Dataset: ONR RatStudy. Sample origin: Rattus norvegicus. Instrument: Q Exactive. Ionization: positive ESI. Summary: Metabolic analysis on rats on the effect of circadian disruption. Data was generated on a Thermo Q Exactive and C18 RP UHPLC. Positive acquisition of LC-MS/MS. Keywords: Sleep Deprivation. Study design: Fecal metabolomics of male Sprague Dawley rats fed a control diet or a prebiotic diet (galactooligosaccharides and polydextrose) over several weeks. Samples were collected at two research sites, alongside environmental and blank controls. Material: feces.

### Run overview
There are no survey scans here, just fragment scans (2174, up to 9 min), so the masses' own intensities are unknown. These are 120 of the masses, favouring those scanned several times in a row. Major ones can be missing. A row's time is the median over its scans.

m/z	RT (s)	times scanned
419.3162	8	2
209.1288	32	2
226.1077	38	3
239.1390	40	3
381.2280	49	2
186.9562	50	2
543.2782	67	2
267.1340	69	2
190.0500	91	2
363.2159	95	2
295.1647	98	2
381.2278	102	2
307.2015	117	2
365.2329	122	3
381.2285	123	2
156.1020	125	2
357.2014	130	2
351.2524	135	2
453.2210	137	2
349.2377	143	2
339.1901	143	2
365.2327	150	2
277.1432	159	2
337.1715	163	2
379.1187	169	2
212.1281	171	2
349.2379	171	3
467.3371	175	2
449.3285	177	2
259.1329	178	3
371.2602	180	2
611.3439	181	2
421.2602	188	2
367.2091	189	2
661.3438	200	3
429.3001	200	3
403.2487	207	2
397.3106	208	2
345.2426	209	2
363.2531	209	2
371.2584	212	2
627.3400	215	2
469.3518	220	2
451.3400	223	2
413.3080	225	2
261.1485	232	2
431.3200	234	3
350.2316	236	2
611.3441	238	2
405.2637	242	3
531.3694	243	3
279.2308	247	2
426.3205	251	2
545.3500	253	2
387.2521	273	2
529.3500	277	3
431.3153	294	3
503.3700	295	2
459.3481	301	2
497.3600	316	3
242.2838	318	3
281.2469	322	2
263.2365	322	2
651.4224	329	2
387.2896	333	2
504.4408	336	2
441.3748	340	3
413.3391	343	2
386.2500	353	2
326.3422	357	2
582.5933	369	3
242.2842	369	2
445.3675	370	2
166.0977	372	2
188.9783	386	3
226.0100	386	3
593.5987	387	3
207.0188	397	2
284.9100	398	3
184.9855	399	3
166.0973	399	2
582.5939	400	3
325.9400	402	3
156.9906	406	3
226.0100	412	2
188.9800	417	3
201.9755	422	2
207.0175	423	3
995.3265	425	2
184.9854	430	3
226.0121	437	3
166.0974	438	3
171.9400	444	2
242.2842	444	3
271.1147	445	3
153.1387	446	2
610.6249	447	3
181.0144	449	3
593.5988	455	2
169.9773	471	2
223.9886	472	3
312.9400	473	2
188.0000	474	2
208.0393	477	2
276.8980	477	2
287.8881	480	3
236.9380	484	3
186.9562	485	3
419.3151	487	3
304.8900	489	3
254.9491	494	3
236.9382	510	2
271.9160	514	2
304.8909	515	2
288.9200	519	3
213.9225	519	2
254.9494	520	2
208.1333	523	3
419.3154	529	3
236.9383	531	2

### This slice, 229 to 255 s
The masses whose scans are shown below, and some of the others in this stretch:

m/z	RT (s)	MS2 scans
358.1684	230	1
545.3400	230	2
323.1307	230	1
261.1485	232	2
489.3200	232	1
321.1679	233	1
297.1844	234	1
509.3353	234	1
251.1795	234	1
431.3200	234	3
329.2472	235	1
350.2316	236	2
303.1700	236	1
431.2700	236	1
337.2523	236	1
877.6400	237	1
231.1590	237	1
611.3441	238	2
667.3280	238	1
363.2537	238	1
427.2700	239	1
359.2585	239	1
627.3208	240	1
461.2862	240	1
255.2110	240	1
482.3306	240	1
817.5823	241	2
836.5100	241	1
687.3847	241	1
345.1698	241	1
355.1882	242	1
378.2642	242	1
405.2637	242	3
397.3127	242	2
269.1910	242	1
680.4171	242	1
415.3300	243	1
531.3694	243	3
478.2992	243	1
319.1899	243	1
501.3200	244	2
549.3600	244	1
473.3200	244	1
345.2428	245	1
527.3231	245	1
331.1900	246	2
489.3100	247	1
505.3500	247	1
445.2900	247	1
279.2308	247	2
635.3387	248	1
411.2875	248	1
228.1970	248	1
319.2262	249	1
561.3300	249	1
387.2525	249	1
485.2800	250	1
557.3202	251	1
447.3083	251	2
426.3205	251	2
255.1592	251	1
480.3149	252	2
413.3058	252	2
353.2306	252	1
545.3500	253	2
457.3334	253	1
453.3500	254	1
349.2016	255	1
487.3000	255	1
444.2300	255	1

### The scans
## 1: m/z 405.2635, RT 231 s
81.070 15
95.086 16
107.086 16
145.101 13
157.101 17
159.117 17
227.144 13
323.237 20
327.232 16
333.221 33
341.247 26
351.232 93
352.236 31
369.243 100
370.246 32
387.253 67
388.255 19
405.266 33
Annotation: Likely formula C24H36O5 ([M+H]+, ion C24H37O5+). Likely class: Steroids and steroid derivatives.
Candidates for C24H36O5 [M+H]+, with the chance of each: 6,7-diketolithocholic acid, CC(CCC(=O)O)C1CCC2C3C(=O)C(=O)C4CC(O)CCC4(C)C3CCC12C, p=0.05 | 3alpha,12alpha-Dihydroxy-6-oxo-5beta-chol-7-en-24-oic Acid, CC(CCC(=O)O)C1CCC2C3=CC(=O)C4CC(O)CCC4(C)C3CC(O)C21C, p=0.04 | 2beta,3beta-Dihydroxy-6-oxo-5alpha-chol-7-en-24-oic acid, CC(CCC(=O)O)C1CCC2C3=CC(=O)C4CC(O)C(O)CC4(C)C3CCC21C, p=0.03 | none of these, p=0.88
Peak formulas, by exact mass: 81.070 C6H9+ | 95.086 C7H11+ | 107.086 C8H11+ | 145.101 C11H13+ | 157.101 C12H13+ | 159.117 C12H15+ | 227.144 C16H19O+ (loss of C8H18O4) | 323.237 C23H31O+ | 327.232 C22H31O2+ (loss of C2H6O3) | 333.221 C24H29O+ | 341.247 C23H33O2+ (loss of CH2O2 + H2O) | 351.232 C24H31O2+ (loss of 3 H2O) | 369.243 C24H33O3+ (loss of 2 H2O) | 387.253 C24H35O4+ (loss of H2O) | 405.266 C24H37O5+ precursor

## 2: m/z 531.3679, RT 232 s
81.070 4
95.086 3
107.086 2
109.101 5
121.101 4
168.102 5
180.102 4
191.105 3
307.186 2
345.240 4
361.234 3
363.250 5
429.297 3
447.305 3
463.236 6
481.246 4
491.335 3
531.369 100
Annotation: Best ion formula, uncertain: C32H51O6+. A better scan would help confirm this.
Peak formulas, by exact mass: 81.070 C6H9+ | 95.086 C7H11+ | 107.086 C8H11+ | 109.101 C8H13+ | 191.105 C12H15O2+ | 345.240 C22H33O3+ (loss of C10H18O3) | 429.297 C27H41O4+ (loss of C5H10O2) | 491.335 C29H47O6+ (loss of C3H4) | 531.369 C32H51O6+ precursor

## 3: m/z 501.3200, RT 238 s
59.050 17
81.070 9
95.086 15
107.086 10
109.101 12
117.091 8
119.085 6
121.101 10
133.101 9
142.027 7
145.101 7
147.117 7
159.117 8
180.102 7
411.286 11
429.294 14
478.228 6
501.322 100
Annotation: Best ion formula, uncertain: C30H45O6+. A better scan would help confirm this.
Peak formulas, by exact mass: 59.050 C3H7O+ | 81.070 C6H9+ | 95.086 C7H11+ | 107.086 C8H11+ | 109.101 C8H13+ | 117.091 C6H13O2+ | 119.085 C9H11+ | 145.101 C11H13+ | 147.117 C11H15+ | 159.117 C12H15+ | 411.286 C27H39O3+ (loss of C3H6O3) | 501.322 C30H45O6+ precursor

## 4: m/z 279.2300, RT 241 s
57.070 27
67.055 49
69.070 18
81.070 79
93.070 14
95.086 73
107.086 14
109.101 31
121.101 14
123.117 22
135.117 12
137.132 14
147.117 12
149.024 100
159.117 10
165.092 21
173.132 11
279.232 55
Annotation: Composition C18H31O2+; not identified further. Likely class: Fatty Acyls.
Peak formulas, by exact mass: 57.070 C4H9+ | 67.055 C5H7+ | 69.070 C5H9+ | 81.070 C6H9+ (loss of C12H22O2) | 93.070 C7H9+ (loss of C11H22O2) | 95.086 C7H11+ (loss of C11H20O2) | 107.086 C8H11+ (loss of C10H20O2) | 109.101 C8H13+ (loss of C10H18O2) | 123.117 C9H15+ (loss of C9H16O2) | 135.117 C10H15+ (loss of C8H16O2) | 137.132 C10H17+ (loss of C8H14O2) | 147.117 C11H15+ (loss of C7H16O2) | 165.092 C10H13O2+ (loss of C8H18) | 279.232 C18H31O2+ precursor

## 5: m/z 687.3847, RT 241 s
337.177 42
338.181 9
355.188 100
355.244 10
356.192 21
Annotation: Composition C40H56NaO8+; not identified further.

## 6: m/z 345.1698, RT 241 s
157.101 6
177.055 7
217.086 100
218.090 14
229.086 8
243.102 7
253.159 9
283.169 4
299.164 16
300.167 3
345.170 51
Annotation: Likely formula C20H24O5 ([M+H]+, ion C20H25O5+). Likely class: Prenol lipids.
Candidates for C20H24O5 [M+H]+, with the chance of each: CC(C(=O)O)c1ccc2c(c1)C(=O)CC1C(C)(C(=O)O)CCCC21C (in silico), p=0.19 | CC1(C(=O)O)CCCC2(C)C3=C(CCC12)C(=O)C1=C(CC3)C(=O)OC1, p=0.05 | none of these, p=0.76
Peak formulas, by exact mass: 157.101 C12H13+ (loss of C8H12O5) | 177.055 C10H9O3+ (loss of C10H16O2) | 217.086 C13H13O3+ (loss of C7H12O2) | 229.086 C14H13O3+ (loss of C6H12O2) | 243.102 C15H15O3+ (loss of C5H10O2) | 253.159 C18H21O+ (loss of C2H4O4) | 299.164 C19H23O3+ (loss of CH2O2) | 345.170 C20H25O5+ precursor

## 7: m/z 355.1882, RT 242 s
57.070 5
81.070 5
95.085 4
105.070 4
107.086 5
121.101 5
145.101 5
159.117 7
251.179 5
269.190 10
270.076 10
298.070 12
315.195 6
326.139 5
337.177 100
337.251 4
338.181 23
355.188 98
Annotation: Likely formula C20H28O4 ([M+Na]+, ion C20H28NaO4+). Likely class: Prenol lipids.
Peak formulas, by exact mass: 57.070 C4H9+ | 81.070 C6H9+ | 95.085 C7H11+ | 105.070 C8H9+ | 107.086 C8H11+ | 145.101 C11H13+ | 159.117 C12H15+ (loss of C8H13NaO4) | 251.179 C19H23+ | 337.177 C20H26NaO3+ (loss of H2O) | 355.188 C20H28NaO4+ precursor

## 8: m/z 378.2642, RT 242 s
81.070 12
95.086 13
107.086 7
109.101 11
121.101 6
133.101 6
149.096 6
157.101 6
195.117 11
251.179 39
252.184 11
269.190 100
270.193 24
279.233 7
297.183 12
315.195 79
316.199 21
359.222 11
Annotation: Likely formula C22H32O4 ([M+NH4]+, ion C22H36NO4+). Likely class: Prenol lipids.
Peak formulas, by exact mass: 81.070 C6H9+ | 95.086 C7H11+ | 107.086 C8H11+ | 109.101 C8H13+ | 149.096 C10H13O+ | 157.101 C12H13+ | 195.117 C15H15+ | 251.179 C19H23+ | 269.190 C19H25O+ | 279.233 C18H31O2+ (loss of C4H5NO2) | 297.183 C20H25O2+ | 315.195 C20H27O3+

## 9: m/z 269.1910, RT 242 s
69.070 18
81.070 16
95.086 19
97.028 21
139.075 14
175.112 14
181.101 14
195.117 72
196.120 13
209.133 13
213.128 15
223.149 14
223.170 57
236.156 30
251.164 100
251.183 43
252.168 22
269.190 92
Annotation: Composition C19H25O+; not identified further. A better scan would help confirm this.

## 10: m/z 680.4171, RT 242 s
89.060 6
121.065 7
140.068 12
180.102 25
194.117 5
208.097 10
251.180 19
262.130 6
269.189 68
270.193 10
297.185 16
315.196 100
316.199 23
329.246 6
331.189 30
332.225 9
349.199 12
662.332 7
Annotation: Best ion formula, uncertain: C40H58NO8+.
Peak formulas, by exact mass: 121.065 C8H9O+ | 180.102 C10H14NO2+ | 194.117 C11H16NO2+ | 208.097 C11H14NO3+ | 251.180 C19H23+ | 262.130 C11H20NO6+ | 269.189 C19H25O+ | 297.185 C20H25O2+ | 315.196 C20H27O3+ | 329.246 C22H33O2+ | 331.189 C20H27O4+ | 349.199 C20H29O5+

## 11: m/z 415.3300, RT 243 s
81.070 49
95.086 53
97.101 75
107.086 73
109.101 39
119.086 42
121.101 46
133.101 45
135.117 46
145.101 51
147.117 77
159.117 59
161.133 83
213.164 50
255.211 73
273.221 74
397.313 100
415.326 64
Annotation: By mass alone: 161.133 C12H17+, 159.117 C12H15+, 147.117 C11H15+, 145.101 C11H13+, 135.117 C10H15+, 119.086 C9H11+, 109.101 C8H13+, 107.086 C8H11+, 97.101 C7H13+, 95.086 C7H11+, 81.070 C6H9+. Formula: undetermined. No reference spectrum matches.

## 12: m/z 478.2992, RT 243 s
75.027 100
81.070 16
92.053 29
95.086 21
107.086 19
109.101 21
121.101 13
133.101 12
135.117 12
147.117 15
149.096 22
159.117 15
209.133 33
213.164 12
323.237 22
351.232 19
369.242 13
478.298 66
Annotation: Likely formula C27H43NO4S ([M+H]+, ion C27H44NO4S+). A better scan would help confirm this.
Candidates for C27H43NO4S [M+H]+, with the chance of each: CSCCNC(=O)CCC(C)C1CCC2C3C(=O)CC4CC(O)CCC4(C)C3CC(=O)C12C (in silico), p=0.11 | none of these, p=0.89
Peak formulas, by exact mass: 75.027 C3H7S+ | 81.070 C6H9+ | 92.053 C3H10NS+ | 95.086 C7H11+ | 107.086 C8H11+ | 109.101 C8H13+ | 135.117 C10H15+ | 147.117 C11H15+ | 149.096 C10H13O+ | 159.117 C12H15+ | 209.133 C16H17+ | 213.164 C16H21+ | 323.237 C23H31O+ | 351.232 C24H31O2+ | 369.242 C24H33O3+ | 478.298 C27H44NO4S+ precursor

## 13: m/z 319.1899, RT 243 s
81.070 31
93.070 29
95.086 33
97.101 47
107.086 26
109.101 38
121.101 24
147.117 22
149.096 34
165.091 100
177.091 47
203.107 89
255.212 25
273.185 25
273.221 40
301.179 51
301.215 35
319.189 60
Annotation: Composition C19H27O4+; not identified further.
Peak formulas, by exact mass: 81.070 C6H9+ | 93.070 C7H9+ | 95.086 C7H11+ | 97.101 C7H13+ | 107.086 C8H11+ | 109.101 C8H13+ | 147.117 C11H15+ (loss of C8H12O4) | 149.096 C10H13O+ (loss of C9H14O3) | 165.091 C10H13O2+ (loss of C9H14O2) | 177.091 C11H13O2+ (loss of C8H14O2) | 203.107 C13H15O2+ (loss of C6H12O2) | 273.185 C18H25O2+ (loss of CH2O2) | 301.179 C19H25O3+ (loss of H2O) | 319.189 C19H27O4+ precursor

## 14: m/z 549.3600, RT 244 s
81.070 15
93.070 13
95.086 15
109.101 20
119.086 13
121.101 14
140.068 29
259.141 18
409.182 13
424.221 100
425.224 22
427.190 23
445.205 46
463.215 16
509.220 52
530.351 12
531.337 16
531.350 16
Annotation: Precursor loses H2O to 531.350. By mass alone: 119.086 C9H11+, 109.101 C8H13+, 95.086 C7H11+, 93.070 C7H9+, 81.070 C6H9+. Formula: undetermined. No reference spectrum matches.

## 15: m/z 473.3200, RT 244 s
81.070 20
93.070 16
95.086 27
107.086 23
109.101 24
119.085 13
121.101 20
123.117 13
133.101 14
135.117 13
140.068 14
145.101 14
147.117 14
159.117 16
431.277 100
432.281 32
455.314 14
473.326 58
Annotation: Likely formula C27H46O5 ([M+Na]+, ion C27H46NaO5+).
Candidates for C27H46O5 [M+Na]+, with the chance of each: CC(C)OC(=O)CCC(C)C1CCC2C3C(O)C(O)C4CC(O)CCC4(C)C3CCC12C, p=0.14 | CCCOC(=O)CCC(C)C1CCC2C3C(O)CC4CC(O)CCC4(C)C3CC(O)C12C, p=0.03 | none of these, p=0.83
Peak formulas, by exact mass: 81.070 C6H9+ | 93.070 C7H9+ | 95.086 C7H11+ | 107.086 C8H11+ | 109.101 C8H13+ | 119.085 C9H11+ | 123.117 C9H15+ | 135.117 C10H15+ | 145.101 C11H13+ | 147.117 C11H15+ | 159.117 C12H15+ | 431.277 C24H40NaO5+ (loss of C3H6) | 455.314 C27H44NaO4+ (loss of H2O) | 473.326 C27H46NaO5+ precursor

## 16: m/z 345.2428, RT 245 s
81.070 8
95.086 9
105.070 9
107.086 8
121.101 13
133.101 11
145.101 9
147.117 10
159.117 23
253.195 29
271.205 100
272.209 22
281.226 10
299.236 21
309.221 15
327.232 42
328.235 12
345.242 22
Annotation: Composition C22H33O3+; not identified further.
Peak formulas, by exact mass: 81.070 C6H9+ | 95.086 C7H11+ | 105.070 C8H9+ | 107.086 C8H11+ | 145.101 C11H13+ | 147.117 C11H15+ (loss of C11H18O3) | 159.117 C12H15+ (loss of C10H18O3) | 253.195 C19H25+ (loss of C3H8O3) | 271.205 C19H27O+ (loss of C3H6O2) | 281.226 C21H29+ (loss of CH2O2 + H2O) | 299.236 C21H31O+ (loss of CH2O2) | 309.221 C22H29O+ (loss of 2 H2O) | 327.232 C22H31O2+ (loss of H2O) | 345.242 C22H33O3+ precursor

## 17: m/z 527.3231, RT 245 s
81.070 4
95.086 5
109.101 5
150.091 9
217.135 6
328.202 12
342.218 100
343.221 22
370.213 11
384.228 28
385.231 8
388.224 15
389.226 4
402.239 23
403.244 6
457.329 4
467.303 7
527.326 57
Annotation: Formula candidates: C29H43N4O5+ 0.12. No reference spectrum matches.

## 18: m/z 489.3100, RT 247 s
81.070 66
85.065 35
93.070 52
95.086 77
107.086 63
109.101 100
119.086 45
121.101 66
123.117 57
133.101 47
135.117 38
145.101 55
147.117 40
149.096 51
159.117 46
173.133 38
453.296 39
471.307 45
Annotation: By mass alone: 173.133 C13H17+, 159.117 C12H15+, 147.117 C11H15+, 145.101 C11H13+, 135.117 C10H15+, 123.117 C9H15+, 119.086 C9H11+, 109.101 C8H13+, 107.086 C8H11+, 95.086 C7H11+, 93.070 C7H9+, 81.070 C6H9+. Formula candidates: C31H41N2O3+ 0.18. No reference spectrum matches.

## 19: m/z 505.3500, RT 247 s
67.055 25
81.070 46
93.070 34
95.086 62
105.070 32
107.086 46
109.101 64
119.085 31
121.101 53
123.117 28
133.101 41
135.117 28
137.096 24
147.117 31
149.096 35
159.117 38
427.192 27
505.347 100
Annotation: By mass alone: 159.117 C12H15+, 147.117 C11H15+, 135.117 C10H15+, 123.117 C9H15+, 119.085 C9H11+, 109.101 C8H13+, 107.086 C8H11+, 105.070 C8H9+, 95.086 C7H11+, 93.070 C7H9+, 81.070 C6H9+, 67.055 C5H7+. Formula candidates: C30H49O6+ 0.29. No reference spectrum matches.

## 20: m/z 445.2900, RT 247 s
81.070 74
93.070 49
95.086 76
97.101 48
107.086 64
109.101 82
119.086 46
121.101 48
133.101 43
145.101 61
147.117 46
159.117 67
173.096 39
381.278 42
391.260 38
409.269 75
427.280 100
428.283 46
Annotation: Precursor loses H2O to 427.280, 2 H2O to 409.269, 3 H2O to 391.260. Formula candidates: C22H41N2O7+ 0.75. Top candidate: [M+H]+ of C22H40N2O7. Assuming C22H41N2O7+: fragments: 427.280 C22H39N2O6+, 409.269 C22H37N2O5+, 391.260 C22H35N2O4+, 381.278 C21H37N2O4+, 173.096 C12H13O+, 159.117 C12H15+, 147.117 C11H15+, 145.101 C11H13+, 119.086 C9H11+, 109.101 C8H13+, 107.086 C8H11+, 97.101 C7H13+, 95.086 C7H11+, 93.070 C7H9+, 81.070 C6H9+. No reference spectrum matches.

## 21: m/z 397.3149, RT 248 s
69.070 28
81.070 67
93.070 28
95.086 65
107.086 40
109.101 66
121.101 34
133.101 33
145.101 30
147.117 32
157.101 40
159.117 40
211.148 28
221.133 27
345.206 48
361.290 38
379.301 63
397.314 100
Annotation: By mass alone: 159.117 C12H15+, 157.101 C12H13+, 147.117 C11H15+, 145.101 C11H13+, 109.101 C8H13+, 107.086 C8H11+, 95.086 C7H11+, 93.070 C7H9+, 81.070 C6H9+, 69.070 C5H9+. Formula: undetermined. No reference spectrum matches. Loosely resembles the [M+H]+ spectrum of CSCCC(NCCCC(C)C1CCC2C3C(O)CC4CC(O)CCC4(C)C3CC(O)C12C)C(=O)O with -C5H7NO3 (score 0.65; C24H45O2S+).

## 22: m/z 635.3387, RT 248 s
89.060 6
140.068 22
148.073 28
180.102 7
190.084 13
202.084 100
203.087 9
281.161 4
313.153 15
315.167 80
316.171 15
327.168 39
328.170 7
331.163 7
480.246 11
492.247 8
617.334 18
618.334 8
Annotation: Best ion formula, uncertain: C33H48N4NaO7+.
Peak formulas, by exact mass: 140.068 C5H11NNaO2+ | 148.073 C7H11NNaO+ | 180.102 C10H14NO2+ | 617.334 C33H46N4NaO6+ (loss of H2O)

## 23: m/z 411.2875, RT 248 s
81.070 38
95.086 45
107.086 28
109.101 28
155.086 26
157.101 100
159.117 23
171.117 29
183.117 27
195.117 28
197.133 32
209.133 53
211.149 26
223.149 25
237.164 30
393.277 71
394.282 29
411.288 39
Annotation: Best ion formula, uncertain: C27H39O3+.
Peak formulas, by exact mass: 81.070 C6H9+ | 95.086 C7H11+ | 107.086 C8H11+ | 109.101 C8H13+ | 155.086 C12H11+ | 157.101 C12H13+ | 159.117 C12H15+ | 171.117 C13H15+ | 183.117 C14H15+ | 195.117 C15H15+ | 197.133 C15H17+ | 209.133 C16H17+ | 211.149 C16H19+ | 223.149 C17H19+ (loss of C10H20O3) | 237.164 C18H21+ (loss of C9H18O3) | 393.277 C27H37O2+ (loss of H2O) | 411.288 C27H39O3+ precursor

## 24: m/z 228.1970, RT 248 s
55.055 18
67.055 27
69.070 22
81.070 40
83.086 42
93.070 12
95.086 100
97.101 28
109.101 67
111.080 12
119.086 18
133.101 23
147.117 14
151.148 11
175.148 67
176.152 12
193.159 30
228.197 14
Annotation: Composition C13H26NO2+; not identified further. Likely class: Fatty Acyls.
Peak formulas, by exact mass: 55.055 C4H7+ (loss of C9H19NO2) | 67.055 C5H7+ (loss of C8H19NO2) | 69.070 C5H9+ (loss of C8H17NO2) | 81.070 C6H9+ (loss of C7H17NO2) | 83.086 C6H11+ (loss of C7H15NO2) | 93.070 C7H9+ | 95.086 C7H11+ (loss of C6H15NO2) | 97.101 C7H13+ (loss of C6H13NO2) | 109.101 C8H13+ (loss of C5H13NO2) | 111.080 C7H11O+ (loss of C6H15NO) | 119.086 C9H11+ | 147.117 C11H15+ | 151.148 C11H19+ (loss of C2H7NO2) | 175.148 C13H19+ (loss of 2 H2O + NH3) | 193.159 C13H21O+ (loss of H2O + NH3) | 228.197 C13H26NO2+ precursor

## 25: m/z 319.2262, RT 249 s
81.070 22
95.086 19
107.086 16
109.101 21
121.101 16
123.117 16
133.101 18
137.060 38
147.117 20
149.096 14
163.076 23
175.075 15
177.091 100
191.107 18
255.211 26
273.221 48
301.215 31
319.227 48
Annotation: Composition C20H31O3+; not identified further.
Peak formulas, by exact mass: 81.070 C6H9+ | 95.086 C7H11+ | 107.086 C8H11+ | 109.101 C8H13+ | 123.117 C9H15+ (loss of C11H16O3) | 137.060 C8H9O2+ (loss of C12H22O) | 147.117 C11H15+ (loss of C9H16O3) | 149.096 C10H13O+ (loss of C10H18O2) | 163.076 C10H11O2+ (loss of C10H20O) | 175.075 C11H11O2+ (loss of C9H20O) | 177.091 C11H13O2+ (loss of C9H18O) | 191.107 C12H15O2+ (loss of C8H16O) | 255.211 C19H27+ (loss of CH2O2 + H2O) | 273.221 C19H29O+ (loss of CH2O2) | 301.215 C20H29O2+ (loss of H2O) | 319.227 C20H31O3+ precursor

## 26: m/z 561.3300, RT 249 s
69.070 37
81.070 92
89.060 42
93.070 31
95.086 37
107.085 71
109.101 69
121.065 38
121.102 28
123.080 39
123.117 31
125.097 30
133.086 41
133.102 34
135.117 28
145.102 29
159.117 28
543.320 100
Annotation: Precursor loses H2O to 543.320. By mass alone: 159.117 C12H15+, 145.102 C11H13+, 135.117 C10H15+, 123.117 C9H15+, 109.101 C8H13+, 107.085 C8H11+, 95.086 C7H11+, 93.070 C7H9+, 89.060 C4H9O2+, 81.070 C6H9+, 69.070 C5H9+. Possible markers: 89.060 (polyethylene glycol unit). Formula: undetermined. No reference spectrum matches.

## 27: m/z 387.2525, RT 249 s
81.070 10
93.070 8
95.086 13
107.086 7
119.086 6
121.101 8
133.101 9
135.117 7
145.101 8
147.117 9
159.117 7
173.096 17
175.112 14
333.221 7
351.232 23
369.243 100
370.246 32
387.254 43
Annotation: Likely formula C24H34O4 ([M+H]+, ion C24H35O4+). Likely class: Steroids and steroid derivatives.
Peak formulas, by exact mass: 81.070 C6H9+ | 93.070 C7H9+ | 95.086 C7H11+ | 107.086 C8H11+ | 119.086 C9H11+ | 135.117 C10H15+ | 145.101 C11H13+ | 147.117 C11H15+ | 159.117 C12H15+ | 173.096 C12H13O+ | 175.112 C12H15O+ | 333.221 C24H29O+ (loss of 3 H2O) | 351.232 C24H31O2+ (loss of 2 H2O) | 369.243 C24H33O3+ (loss of H2O) | 387.254 C24H35O4+ precursor

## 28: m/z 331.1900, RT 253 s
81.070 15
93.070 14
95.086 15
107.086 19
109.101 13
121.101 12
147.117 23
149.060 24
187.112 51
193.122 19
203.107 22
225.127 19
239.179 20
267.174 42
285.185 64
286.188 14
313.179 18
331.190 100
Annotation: Composition C20H27O4+; not identified further.
Peak formulas, by exact mass: 81.070 C6H9+ | 93.070 C7H9+ | 95.086 C7H11+ | 107.086 C8H11+ | 109.101 C8H13+ | 147.117 C11H15+ (loss of C9H12O4) | 149.060 C9H9O2+ (loss of C11H18O2) | 187.112 C13H15O+ (loss of C7H12O3) | 193.122 C12H17O2+ (loss of C8H10O2) | 203.107 C13H15O2+ (loss of C7H12O2) | 225.127 C16H17O+ (loss of C4H10O3) | 239.179 C18H23+ (loss of C2H4O4) | 267.174 C19H23O+ (loss of CH2O2 + H2O) | 285.185 C19H25O2+ (loss of CH2O2) | 313.179 C20H25O3+ (loss of H2O) | 331.190 C20H27O4+ precursor

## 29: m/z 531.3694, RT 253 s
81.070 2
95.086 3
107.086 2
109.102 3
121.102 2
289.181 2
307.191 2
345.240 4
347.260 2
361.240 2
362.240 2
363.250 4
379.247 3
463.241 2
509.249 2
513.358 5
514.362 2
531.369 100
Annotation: Best ion formula, uncertain: C32H51O6+. A better scan would help confirm this.
Peak formulas, by exact mass: 81.070 C6H9+ | 95.086 C7H11+ | 107.086 C8H11+ | 109.102 C8H13+ | 289.181 C18H25O3+ | 307.191 C18H27O4+ | 345.240 C22H33O3+ (loss of C10H18O3) | 347.260 C22H35O3+ (loss of C10H16O3) | 361.240 C22H33O4+ (loss of C10H18O2) | 363.250 C22H35O4+ (loss of C10H16O2) | 379.247 C22H35O5+ (loss of C10H16O) | 513.358 C32H49O5+ (loss of H2O) | 531.369 C32H51O6+ precursor

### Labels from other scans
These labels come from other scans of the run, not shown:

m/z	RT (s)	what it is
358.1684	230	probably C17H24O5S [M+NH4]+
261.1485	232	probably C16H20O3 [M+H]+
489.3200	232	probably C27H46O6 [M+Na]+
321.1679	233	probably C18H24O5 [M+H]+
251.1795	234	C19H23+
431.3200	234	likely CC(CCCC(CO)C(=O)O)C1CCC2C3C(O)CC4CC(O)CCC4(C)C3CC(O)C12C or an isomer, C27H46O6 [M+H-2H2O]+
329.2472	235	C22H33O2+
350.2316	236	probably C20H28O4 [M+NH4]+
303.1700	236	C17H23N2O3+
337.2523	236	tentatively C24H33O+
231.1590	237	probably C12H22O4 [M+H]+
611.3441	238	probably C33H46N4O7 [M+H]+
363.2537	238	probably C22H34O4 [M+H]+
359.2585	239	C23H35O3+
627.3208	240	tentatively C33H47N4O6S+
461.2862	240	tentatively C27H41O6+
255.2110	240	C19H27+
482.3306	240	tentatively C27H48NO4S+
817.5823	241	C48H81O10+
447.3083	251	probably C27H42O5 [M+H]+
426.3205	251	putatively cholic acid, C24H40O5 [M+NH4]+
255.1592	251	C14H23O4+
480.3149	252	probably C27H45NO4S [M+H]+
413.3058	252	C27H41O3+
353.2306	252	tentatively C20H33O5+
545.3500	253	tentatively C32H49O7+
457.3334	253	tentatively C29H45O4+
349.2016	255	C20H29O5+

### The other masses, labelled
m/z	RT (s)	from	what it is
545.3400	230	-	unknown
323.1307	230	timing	probably [M+H-H2O]+ of the molecule that gives 358.1684 (C17H24O5S)
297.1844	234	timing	probably [M+H-2H2O]+ of the molecule that gives 350.2316 (C20H28O4)
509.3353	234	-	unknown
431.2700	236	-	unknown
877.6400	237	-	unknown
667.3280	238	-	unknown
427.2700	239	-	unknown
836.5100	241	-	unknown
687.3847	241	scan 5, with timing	probably [2M+Na]+ of the molecule that gives 355.1882 (C20H28O4)
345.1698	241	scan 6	probably C20H24O5 [M+H]+
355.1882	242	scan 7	probably C20H28O4 [M+Na]+
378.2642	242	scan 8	probably C22H32O4 [M+NH4]+
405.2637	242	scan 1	probably C24H36O5 [M+H]+
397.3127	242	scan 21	unknown
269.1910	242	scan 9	probably C19H25O+
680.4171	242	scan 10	tentatively C40H58NO8+
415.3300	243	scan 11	unknown
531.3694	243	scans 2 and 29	tentatively C32H51O6+
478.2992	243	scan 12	probably C27H43NO4S [M+H]+
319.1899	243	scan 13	C19H27O4+
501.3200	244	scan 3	tentatively C30H45O6+
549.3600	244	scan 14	unknown
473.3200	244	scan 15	probably C27H46O5 [M+Na]+
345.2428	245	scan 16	C22H33O3+
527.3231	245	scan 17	unknown
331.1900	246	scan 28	C20H27O4+
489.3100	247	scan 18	unknown
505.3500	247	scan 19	unknown
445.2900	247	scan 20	unknown
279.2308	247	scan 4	C18H31O2+
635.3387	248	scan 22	tentatively C33H48N4NaO7+
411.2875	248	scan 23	tentatively C27H39O3+
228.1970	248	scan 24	C13H26NO2+
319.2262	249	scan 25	C20H31O3+
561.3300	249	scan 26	unknown
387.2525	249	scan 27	probably C24H34O4 [M+H]+
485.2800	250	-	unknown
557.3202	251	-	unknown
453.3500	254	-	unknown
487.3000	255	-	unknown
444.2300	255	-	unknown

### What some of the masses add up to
- At 230 s, 2 masses probably come from one molecule, C17H24O5S: 358.1684 [M+NH4]+ and 323.1307 [M+H-H2O]+.
- At 236 s, 2 masses probably come from one molecule, C20H28O4: 350.2316 [M+NH4]+ and 297.1844 [M+H-2H2O]+.
- At 242 s, 2 masses probably come from one molecule, C20H28O4: 355.1882 [M+Na]+ and 687.3847 [2M+Na]+.